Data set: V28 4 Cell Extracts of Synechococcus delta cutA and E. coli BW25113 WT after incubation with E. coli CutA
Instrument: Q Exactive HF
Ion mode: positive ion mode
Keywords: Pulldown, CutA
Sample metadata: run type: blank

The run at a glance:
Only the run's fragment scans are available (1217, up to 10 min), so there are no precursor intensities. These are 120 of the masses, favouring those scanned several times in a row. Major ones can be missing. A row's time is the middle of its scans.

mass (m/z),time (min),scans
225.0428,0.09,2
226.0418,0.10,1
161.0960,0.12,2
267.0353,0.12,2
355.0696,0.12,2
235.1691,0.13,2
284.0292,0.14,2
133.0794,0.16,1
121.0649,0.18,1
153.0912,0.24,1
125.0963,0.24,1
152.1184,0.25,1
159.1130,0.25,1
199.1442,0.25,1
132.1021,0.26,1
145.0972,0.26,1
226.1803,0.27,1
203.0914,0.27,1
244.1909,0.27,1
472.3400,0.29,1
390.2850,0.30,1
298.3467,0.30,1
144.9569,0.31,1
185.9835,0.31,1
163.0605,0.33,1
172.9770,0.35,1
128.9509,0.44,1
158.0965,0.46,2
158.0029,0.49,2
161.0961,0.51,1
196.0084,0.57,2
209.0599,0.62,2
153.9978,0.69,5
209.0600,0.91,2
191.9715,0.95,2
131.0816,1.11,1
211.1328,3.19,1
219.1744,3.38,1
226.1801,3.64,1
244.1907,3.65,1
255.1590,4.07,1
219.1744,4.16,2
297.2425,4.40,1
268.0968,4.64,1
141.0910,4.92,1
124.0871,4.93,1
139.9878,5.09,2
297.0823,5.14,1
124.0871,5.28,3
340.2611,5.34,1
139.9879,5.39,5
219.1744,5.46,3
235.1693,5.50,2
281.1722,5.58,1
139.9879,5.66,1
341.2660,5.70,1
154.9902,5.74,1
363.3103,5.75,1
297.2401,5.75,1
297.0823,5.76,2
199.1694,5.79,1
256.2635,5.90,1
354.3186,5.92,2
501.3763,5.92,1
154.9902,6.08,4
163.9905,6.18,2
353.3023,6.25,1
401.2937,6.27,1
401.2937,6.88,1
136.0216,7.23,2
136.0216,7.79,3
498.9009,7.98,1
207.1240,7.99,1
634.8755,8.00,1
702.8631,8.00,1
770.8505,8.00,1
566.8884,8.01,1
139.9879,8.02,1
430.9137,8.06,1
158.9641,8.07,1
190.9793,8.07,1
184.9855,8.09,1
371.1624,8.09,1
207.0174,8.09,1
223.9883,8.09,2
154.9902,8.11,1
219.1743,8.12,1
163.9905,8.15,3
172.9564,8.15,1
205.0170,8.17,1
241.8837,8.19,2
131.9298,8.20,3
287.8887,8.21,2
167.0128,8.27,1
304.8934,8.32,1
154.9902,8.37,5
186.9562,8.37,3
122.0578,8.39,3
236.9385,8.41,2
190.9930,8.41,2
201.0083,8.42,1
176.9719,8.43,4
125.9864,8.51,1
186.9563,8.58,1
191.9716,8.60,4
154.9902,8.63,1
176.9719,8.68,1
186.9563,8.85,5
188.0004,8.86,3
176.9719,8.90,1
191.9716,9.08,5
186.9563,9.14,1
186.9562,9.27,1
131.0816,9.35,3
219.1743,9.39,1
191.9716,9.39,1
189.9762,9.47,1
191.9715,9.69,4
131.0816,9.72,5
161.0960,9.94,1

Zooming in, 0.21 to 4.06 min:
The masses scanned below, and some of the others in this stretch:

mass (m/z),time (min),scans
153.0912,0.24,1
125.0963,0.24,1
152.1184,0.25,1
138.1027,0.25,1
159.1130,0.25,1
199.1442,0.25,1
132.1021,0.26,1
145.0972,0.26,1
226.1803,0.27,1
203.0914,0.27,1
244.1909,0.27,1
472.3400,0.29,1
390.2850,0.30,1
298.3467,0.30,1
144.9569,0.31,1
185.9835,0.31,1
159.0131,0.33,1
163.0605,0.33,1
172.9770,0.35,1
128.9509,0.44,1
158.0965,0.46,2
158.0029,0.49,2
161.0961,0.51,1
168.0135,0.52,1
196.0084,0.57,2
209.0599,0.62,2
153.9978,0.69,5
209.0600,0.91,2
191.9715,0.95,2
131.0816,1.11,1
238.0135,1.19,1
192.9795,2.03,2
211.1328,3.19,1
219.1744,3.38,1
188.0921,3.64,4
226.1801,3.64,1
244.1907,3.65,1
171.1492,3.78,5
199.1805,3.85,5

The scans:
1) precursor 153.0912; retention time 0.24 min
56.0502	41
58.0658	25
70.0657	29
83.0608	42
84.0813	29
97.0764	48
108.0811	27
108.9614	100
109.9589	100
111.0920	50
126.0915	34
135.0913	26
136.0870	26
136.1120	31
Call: No confident formula. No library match.

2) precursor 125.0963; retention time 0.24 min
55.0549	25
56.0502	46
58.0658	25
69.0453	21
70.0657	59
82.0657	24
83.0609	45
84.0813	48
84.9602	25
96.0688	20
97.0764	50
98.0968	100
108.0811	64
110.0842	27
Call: No confident formula. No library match.

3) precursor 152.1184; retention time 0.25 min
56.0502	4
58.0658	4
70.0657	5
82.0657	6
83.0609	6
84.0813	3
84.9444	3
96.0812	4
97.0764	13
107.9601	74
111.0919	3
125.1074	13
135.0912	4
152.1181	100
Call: Ion formula probably C8H14N3+.

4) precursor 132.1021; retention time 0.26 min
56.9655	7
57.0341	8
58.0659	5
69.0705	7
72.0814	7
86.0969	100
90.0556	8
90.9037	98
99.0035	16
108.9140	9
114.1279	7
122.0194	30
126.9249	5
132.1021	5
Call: Likely formula C6H13NO2 ([M+H]+, ion C6H14NO2+). Much of the strong signal is not assigned to this ion.

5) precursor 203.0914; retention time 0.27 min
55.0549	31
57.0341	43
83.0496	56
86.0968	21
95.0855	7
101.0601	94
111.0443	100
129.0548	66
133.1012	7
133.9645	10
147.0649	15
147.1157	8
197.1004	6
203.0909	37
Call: Precursor loses C6H10O4 to 57.0341. No confident formula. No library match.

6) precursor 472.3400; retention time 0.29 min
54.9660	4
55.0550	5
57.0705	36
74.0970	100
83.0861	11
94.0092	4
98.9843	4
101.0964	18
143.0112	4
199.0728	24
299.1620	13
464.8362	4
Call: No confident formula. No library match.

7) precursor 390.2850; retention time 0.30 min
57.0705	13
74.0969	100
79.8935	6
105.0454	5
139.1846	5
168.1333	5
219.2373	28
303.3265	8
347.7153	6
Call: Tentative formulas, best first: C20H40NO6+, score 0.15. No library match.

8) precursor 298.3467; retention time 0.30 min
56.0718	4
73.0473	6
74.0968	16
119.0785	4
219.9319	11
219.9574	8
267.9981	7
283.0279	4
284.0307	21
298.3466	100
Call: Ion formula probably C20H44N+.

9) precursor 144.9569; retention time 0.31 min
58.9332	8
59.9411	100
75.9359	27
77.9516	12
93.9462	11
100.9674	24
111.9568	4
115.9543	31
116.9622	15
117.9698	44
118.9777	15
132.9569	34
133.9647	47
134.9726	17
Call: Likely inorganic or metal-containing ion. Confidence 0.80.

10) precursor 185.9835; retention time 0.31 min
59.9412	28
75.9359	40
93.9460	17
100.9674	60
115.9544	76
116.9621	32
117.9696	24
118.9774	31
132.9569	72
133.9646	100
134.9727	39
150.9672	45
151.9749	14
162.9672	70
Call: Likely inorganic or metal-containing ion. Confidence 0.80.

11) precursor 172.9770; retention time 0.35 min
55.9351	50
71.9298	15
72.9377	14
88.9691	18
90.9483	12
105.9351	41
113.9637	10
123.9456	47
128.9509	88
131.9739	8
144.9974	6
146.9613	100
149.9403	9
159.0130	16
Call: Likely inorganic or metal-containing ion. Confidence 0.80.

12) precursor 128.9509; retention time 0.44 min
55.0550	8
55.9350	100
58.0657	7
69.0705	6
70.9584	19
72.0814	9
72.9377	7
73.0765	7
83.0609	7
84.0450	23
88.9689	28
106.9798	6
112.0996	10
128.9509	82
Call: Likely inorganic or metal-containing ion. Confidence 0.80.

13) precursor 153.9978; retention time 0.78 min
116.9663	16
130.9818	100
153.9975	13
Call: Likely inorganic or metal-containing ion. Confidence 0.80.

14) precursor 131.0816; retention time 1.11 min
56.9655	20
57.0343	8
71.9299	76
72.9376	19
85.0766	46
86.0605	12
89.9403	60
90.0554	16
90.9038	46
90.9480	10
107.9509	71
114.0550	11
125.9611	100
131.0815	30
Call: Likely formula C5H10N2O2 ([M+H]+, ion C5H11N2O2+). Much of the strong signal is not assigned to this ion.

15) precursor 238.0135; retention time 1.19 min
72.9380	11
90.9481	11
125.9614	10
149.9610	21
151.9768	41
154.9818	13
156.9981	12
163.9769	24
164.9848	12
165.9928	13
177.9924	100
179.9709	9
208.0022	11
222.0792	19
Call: Likely inorganic or metal-containing ion. Confidence 0.80.

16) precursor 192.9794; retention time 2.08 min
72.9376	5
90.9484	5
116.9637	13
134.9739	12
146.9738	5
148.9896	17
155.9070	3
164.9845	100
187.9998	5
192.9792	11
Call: Likely inorganic or metal-containing ion. Confidence 0.80.

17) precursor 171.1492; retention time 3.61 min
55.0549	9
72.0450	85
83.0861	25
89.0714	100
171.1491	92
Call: Likely formula C9H18N2O ([M+H]+, ion C9H19N2O+). Confidence 0.91.
Peak assignments: m/z 171.1491 precursor; m/z 89.0714 C3H9N2O+ (C6H10 lost); m/z 83.0861 C6H11+ (C3H8N2O lost); m/z 72.0450 C3H6NO+ (C6H13N lost); m/z 55.0549 C4H7+ (C5H12N2O lost)
Ranked candidates for C9H18N2O [M+H]+: 3-Cyclohexyl-1,1-dimethylurea, CN(C)C(=O)NC1CCCCC1 0.28; other 0.72

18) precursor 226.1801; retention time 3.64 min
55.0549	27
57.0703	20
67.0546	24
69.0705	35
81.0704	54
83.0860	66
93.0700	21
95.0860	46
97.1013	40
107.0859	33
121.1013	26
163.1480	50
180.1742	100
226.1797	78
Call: Ion formula C13H24NO2+; adduct and structure open. Confidence 1.00.
Peak assignments: m/z 226.1797 precursor; m/z 180.1742 C12H22N+ (CH2O2 lost); m/z 163.1480 C12H19+ (CH5NO2 lost); m/z 121.1013 C9H13+ (C4H11NO2 lost); m/z 107.0859 C8H11+ (C5H13NO2 lost); m/z 97.1013 C7H13+ (C6H11NO2 lost); m/z 95.0860 C7H11+ (C6H13NO2 lost); m/z 93.0700 C7H9+ (C6H15NO2 lost); m/z 83.0860 C6H11+ (C7H13NO2 lost); m/z 81.0704 C6H9+ (C7H15NO2 lost); m/z 69.0705 C5H9+ (C8H15NO2 lost); m/z 67.0546 C5H7+ (C8H17NO2 lost); m/z 57.0703 C4H9+ (C9H15NO2 lost); m/z 55.0549 C4H7+ (C9H17NO2 lost)
Ranked candidates: 13-amino-13-oxotridecanoic acid, NC(=O)CCCCCCCCCCCC(=O)O as [M+H-H2O]+ (in silico) 0.09; azacyclotetradecane-2,14-dione, O=C1CCCCCCCCCCCC(=O)N1 as [M+H]+ 0.03; 12-(methylamino)-12-oxododecanoic acid, CNC(=O)CCCCCCCCCCC(=O)O as [M+H-H2O]+ 0.03; other 0.85

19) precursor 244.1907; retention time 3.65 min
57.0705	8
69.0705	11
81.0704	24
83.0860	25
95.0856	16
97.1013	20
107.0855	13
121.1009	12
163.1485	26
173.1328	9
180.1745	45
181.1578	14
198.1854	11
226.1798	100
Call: Likely formula C13H25NO3 ([M+H]+, ion C13H26NO3+). Confidence 0.97. Class: Fatty Acyls.
Peak assignments: m/z 226.1798 C13H24NO2+ (H2O lost); m/z 198.1854 C12H24NO+ (CH2O2 lost); m/z 180.1745 C12H22N+ (CH2O2 + H2O lost); m/z 173.1328 C13H17+; m/z 163.1485 C12H19+; m/z 121.1009 C9H13+; m/z 107.0855 C8H11+; m/z 97.1013 C7H13+ (C6H13NO3 lost); m/z 95.0856 C7H11+ (C6H15NO3 lost); m/z 83.0860 C6H11+ (C7H15NO3 lost); m/z 81.0704 C6H9+ (C7H17NO3 lost); m/z 69.0705 C5H9+ (C8H17NO3 lost); m/z 57.0705 C4H9+ (C9H17NO3 lost)
Ranked candidates for C13H25NO3 [M+H]+: 13-amino-13-oxotridecanoic acid, NC(=O)CCCCCCCCCCCC(=O)O (in silico) 0.21; other 0.79

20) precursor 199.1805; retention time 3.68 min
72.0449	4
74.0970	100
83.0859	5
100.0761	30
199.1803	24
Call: Likely formula C11H22N2O ([M+H]+, ion C11H23N2O+). Confidence 0.96. Class: Organic carbonic acids and derivatives.
Peak assignments: m/z 199.1803 precursor; m/z 100.0761 C5H10NO+ (C6H13N lost); m/z 83.0859 C6H11+ (C5H12N2O lost); m/z 74.0970 C4H12N+ (C7H11NO lost); m/z 72.0449 C3H6NO+ (C8H17N lost)
Ranked candidates for C11H22N2O [M+H]+: 3-cyclohexyl-1,1-diethylurea, CCN(CC)C(=O)NC1CCCCC1 0.20; other 0.80

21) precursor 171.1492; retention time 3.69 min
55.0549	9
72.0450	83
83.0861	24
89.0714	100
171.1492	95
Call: Likely formula C9H18N2O ([M+H]+, ion C9H19N2O+). Confidence 0.91.
Peak assignments: m/z 171.1492 precursor; m/z 89.0714 C3H9N2O+ (C6H10 lost); m/z 83.0861 C6H11+ (C3H8N2O lost); m/z 72.0450 C3H6NO+ (C6H13N lost); m/z 55.0549 C4H7+ (C5H12N2O lost)
Ranked candidates for C9H18N2O [M+H]+: 3-Cyclohexyl-1,1-dimethylurea, CN(C)C(=O)NC1CCCCC1 0.28; other 0.72

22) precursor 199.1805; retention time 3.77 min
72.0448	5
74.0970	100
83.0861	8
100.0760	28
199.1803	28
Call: Likely formula C11H22N2O ([M+H]+, ion C11H23N2O+). Confidence 0.96. Class: Organic carbonic acids and derivatives.
Peak assignments: m/z 199.1803 precursor; m/z 100.0760 C5H10NO+ (C6H13N lost); m/z 83.0861 C6H11+ (C5H12N2O lost); m/z 74.0970 C4H12N+ (C7H11NO lost); m/z 72.0448 C3H6NO+ (C8H17N lost)
Ranked candidates for C11H22N2O [M+H]+: 3-cyclohexyl-1,1-diethylurea, CCN(CC)C(=O)NC1CCCCC1 0.20; other 0.80

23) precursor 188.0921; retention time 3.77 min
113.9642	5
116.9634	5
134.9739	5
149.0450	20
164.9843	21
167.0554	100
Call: Likely siloxane background ion. Confidence 0.95.

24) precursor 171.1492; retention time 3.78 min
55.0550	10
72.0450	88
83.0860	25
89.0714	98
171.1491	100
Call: Likely formula C9H18N2O ([M+H]+, ion C9H19N2O+). Confidence 0.91.
Peak assignments: m/z 171.1491 precursor; m/z 89.0714 C3H9N2O+ (C6H10 lost); m/z 83.0860 C6H11+ (C3H8N2O lost); m/z 72.0450 C3H6NO+ (C6H13N lost); m/z 55.0550 C4H7+ (C5H12N2O lost)
Ranked candidates for C9H18N2O [M+H]+: 3-Cyclohexyl-1,1-dimethylurea, CN(C)C(=O)NC1CCCCC1 0.28; other 0.72

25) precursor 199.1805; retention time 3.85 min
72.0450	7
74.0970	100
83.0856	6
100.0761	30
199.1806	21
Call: Likely formula C11H22N2O ([M+H]+, ion C11H23N2O+). Confidence 0.96. Class: Organic carbonic acids and derivatives.
Peak assignments: m/z 199.1806 precursor; m/z 100.0761 C5H10NO+ (C6H13N lost); m/z 83.0856 C6H11+ (C5H12N2O lost); m/z 74.0970 C4H12N+ (C7H11NO lost); m/z 72.0450 C3H6NO+ (C8H17N lost)
Ranked candidates for C11H22N2O [M+H]+: 3-cyclohexyl-1,1-diethylurea, CCN(CC)C(=O)NC1CCCCC1 0.20; other 0.80

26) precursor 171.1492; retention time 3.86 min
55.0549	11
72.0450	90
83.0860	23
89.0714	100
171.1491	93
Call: Likely formula C9H18N2O ([M+H]+, ion C9H19N2O+). Confidence 0.91.
Peak assignments: m/z 171.1491 precursor; m/z 89.0714 C3H9N2O+ (C6H10 lost); m/z 83.0860 C6H11+ (C3H8N2O lost); m/z 72.0450 C3H6NO+ (C6H13N lost); m/z 55.0549 C4H7+ (C5H12N2O lost)
Ranked candidates for C9H18N2O [M+H]+: 3-Cyclohexyl-1,1-dimethylurea, CN(C)C(=O)NC1CCCCC1 0.28; other 0.72

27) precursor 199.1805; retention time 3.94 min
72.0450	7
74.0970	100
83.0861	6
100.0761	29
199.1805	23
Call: Likely formula C11H22N2O ([M+H]+, ion C11H23N2O+). Confidence 0.96. Class: Organic carbonic acids and derivatives.
Peak assignments: m/z 199.1805 precursor; m/z 100.0761 C5H10NO+ (C6H13N lost); m/z 83.0861 C6H11+ (C5H12N2O lost); m/z 74.0970 C4H12N+ (C7H11NO lost); m/z 72.0450 C3H6NO+ (C8H17N lost)
Ranked candidates for C11H22N2O [M+H]+: 3-cyclohexyl-1,1-diethylurea, CCN(CC)C(=O)NC1CCCCC1 0.20; other 0.80

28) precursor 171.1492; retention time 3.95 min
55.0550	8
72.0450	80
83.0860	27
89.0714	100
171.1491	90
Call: Likely formula C9H18N2O ([M+H]+, ion C9H19N2O+). Confidence 0.91.
Peak assignments: m/z 171.1491 precursor; m/z 89.0714 C3H9N2O+ (C6H10 lost); m/z 83.0860 C6H11+ (C3H8N2O lost); m/z 72.0450 C3H6NO+ (C6H13N lost); m/z 55.0550 C4H7+ (C5H12N2O lost)
Ranked candidates for C9H18N2O [M+H]+: 3-Cyclohexyl-1,1-dimethylurea, CN(C)C(=O)NC1CCCCC1 0.28; other 0.72

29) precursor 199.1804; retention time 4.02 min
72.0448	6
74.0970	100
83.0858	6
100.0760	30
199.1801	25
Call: Likely formula C11H22N2O ([M+H]+, ion C11H23N2O+). Confidence 0.96. Class: Organic carbonic acids and derivatives.
Peak assignments: m/z 199.1801 precursor; m/z 100.0760 C5H10NO+ (C6H13N lost); m/z 83.0858 C6H11+ (C5H12N2O lost); m/z 74.0970 C4H12N+ (C7H11NO lost); m/z 72.0448 C3H6NO+ (C8H17N lost)
Ranked candidates for C11H22N2O [M+H]+: 3-cyclohexyl-1,1-diethylurea, CCN(CC)C(=O)NC1CCCCC1 0.20; other 0.80

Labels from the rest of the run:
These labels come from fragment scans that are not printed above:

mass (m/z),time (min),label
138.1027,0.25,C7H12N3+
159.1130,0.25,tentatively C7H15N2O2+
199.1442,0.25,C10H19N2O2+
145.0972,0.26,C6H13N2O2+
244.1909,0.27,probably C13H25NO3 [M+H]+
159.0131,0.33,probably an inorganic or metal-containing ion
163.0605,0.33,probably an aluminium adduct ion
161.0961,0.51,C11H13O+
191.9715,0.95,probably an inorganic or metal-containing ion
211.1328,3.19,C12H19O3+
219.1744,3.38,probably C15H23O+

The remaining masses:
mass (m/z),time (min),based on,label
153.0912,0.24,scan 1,unknown
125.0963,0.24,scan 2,unknown
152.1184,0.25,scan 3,tentatively C8H14N3+
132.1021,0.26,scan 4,probably C6H13NO2 [M+H]+ (the spectrum may be mixed)
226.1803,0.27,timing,probably [M+H-H2O]+ of the molecule that gives 244.1909 (C13H25NO3)
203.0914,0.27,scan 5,unknown
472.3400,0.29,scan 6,unknown
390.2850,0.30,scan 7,unknown
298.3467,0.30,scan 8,tentatively C20H44N+
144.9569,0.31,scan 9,probably an inorganic or metal-containing ion
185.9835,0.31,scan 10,probably an inorganic or metal-containing ion
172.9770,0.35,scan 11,probably an inorganic or metal-containing ion
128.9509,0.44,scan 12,probably an inorganic or metal-containing ion
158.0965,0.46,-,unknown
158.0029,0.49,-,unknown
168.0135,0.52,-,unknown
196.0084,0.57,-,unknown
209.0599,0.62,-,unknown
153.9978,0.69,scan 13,probably an inorganic or metal-containing ion
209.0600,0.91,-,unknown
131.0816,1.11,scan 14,probably C5H10N2O2 [M+H]+ (the spectrum may be mixed)
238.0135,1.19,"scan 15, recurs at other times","probably an inorganic or metal-containing ion (perhaps background, or a peak's tail)"
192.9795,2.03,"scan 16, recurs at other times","probably an inorganic or metal-containing ion (perhaps background, or a peak's tail)"
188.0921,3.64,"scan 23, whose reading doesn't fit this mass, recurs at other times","unknown (perhaps background, or a peak's tail)"
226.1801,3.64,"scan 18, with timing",probably [M+H-H2O]+ of the molecule that gives 244.1907 (C13H25NO3)
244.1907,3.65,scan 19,probably C13H25NO3 [M+H]+
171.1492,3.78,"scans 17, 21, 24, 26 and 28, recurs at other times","probably C9H18N2O [M+H]+ (perhaps background, or a peak's tail)"
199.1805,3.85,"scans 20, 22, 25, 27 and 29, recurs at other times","probably C11H22N2O [M+H]+ (perhaps background, or a peak's tail)"

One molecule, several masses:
- At 0.27 min, 2 masses probably come from one molecule, C13H25NO3: 244.1909 [M+H]+ and 226.1803 [M+H-H2O]+.
- At 3.65 min, 2 masses probably come from one molecule, C13H25NO3: 244.1907 [M+H]+ and 226.1801 [M+H-H2O]+.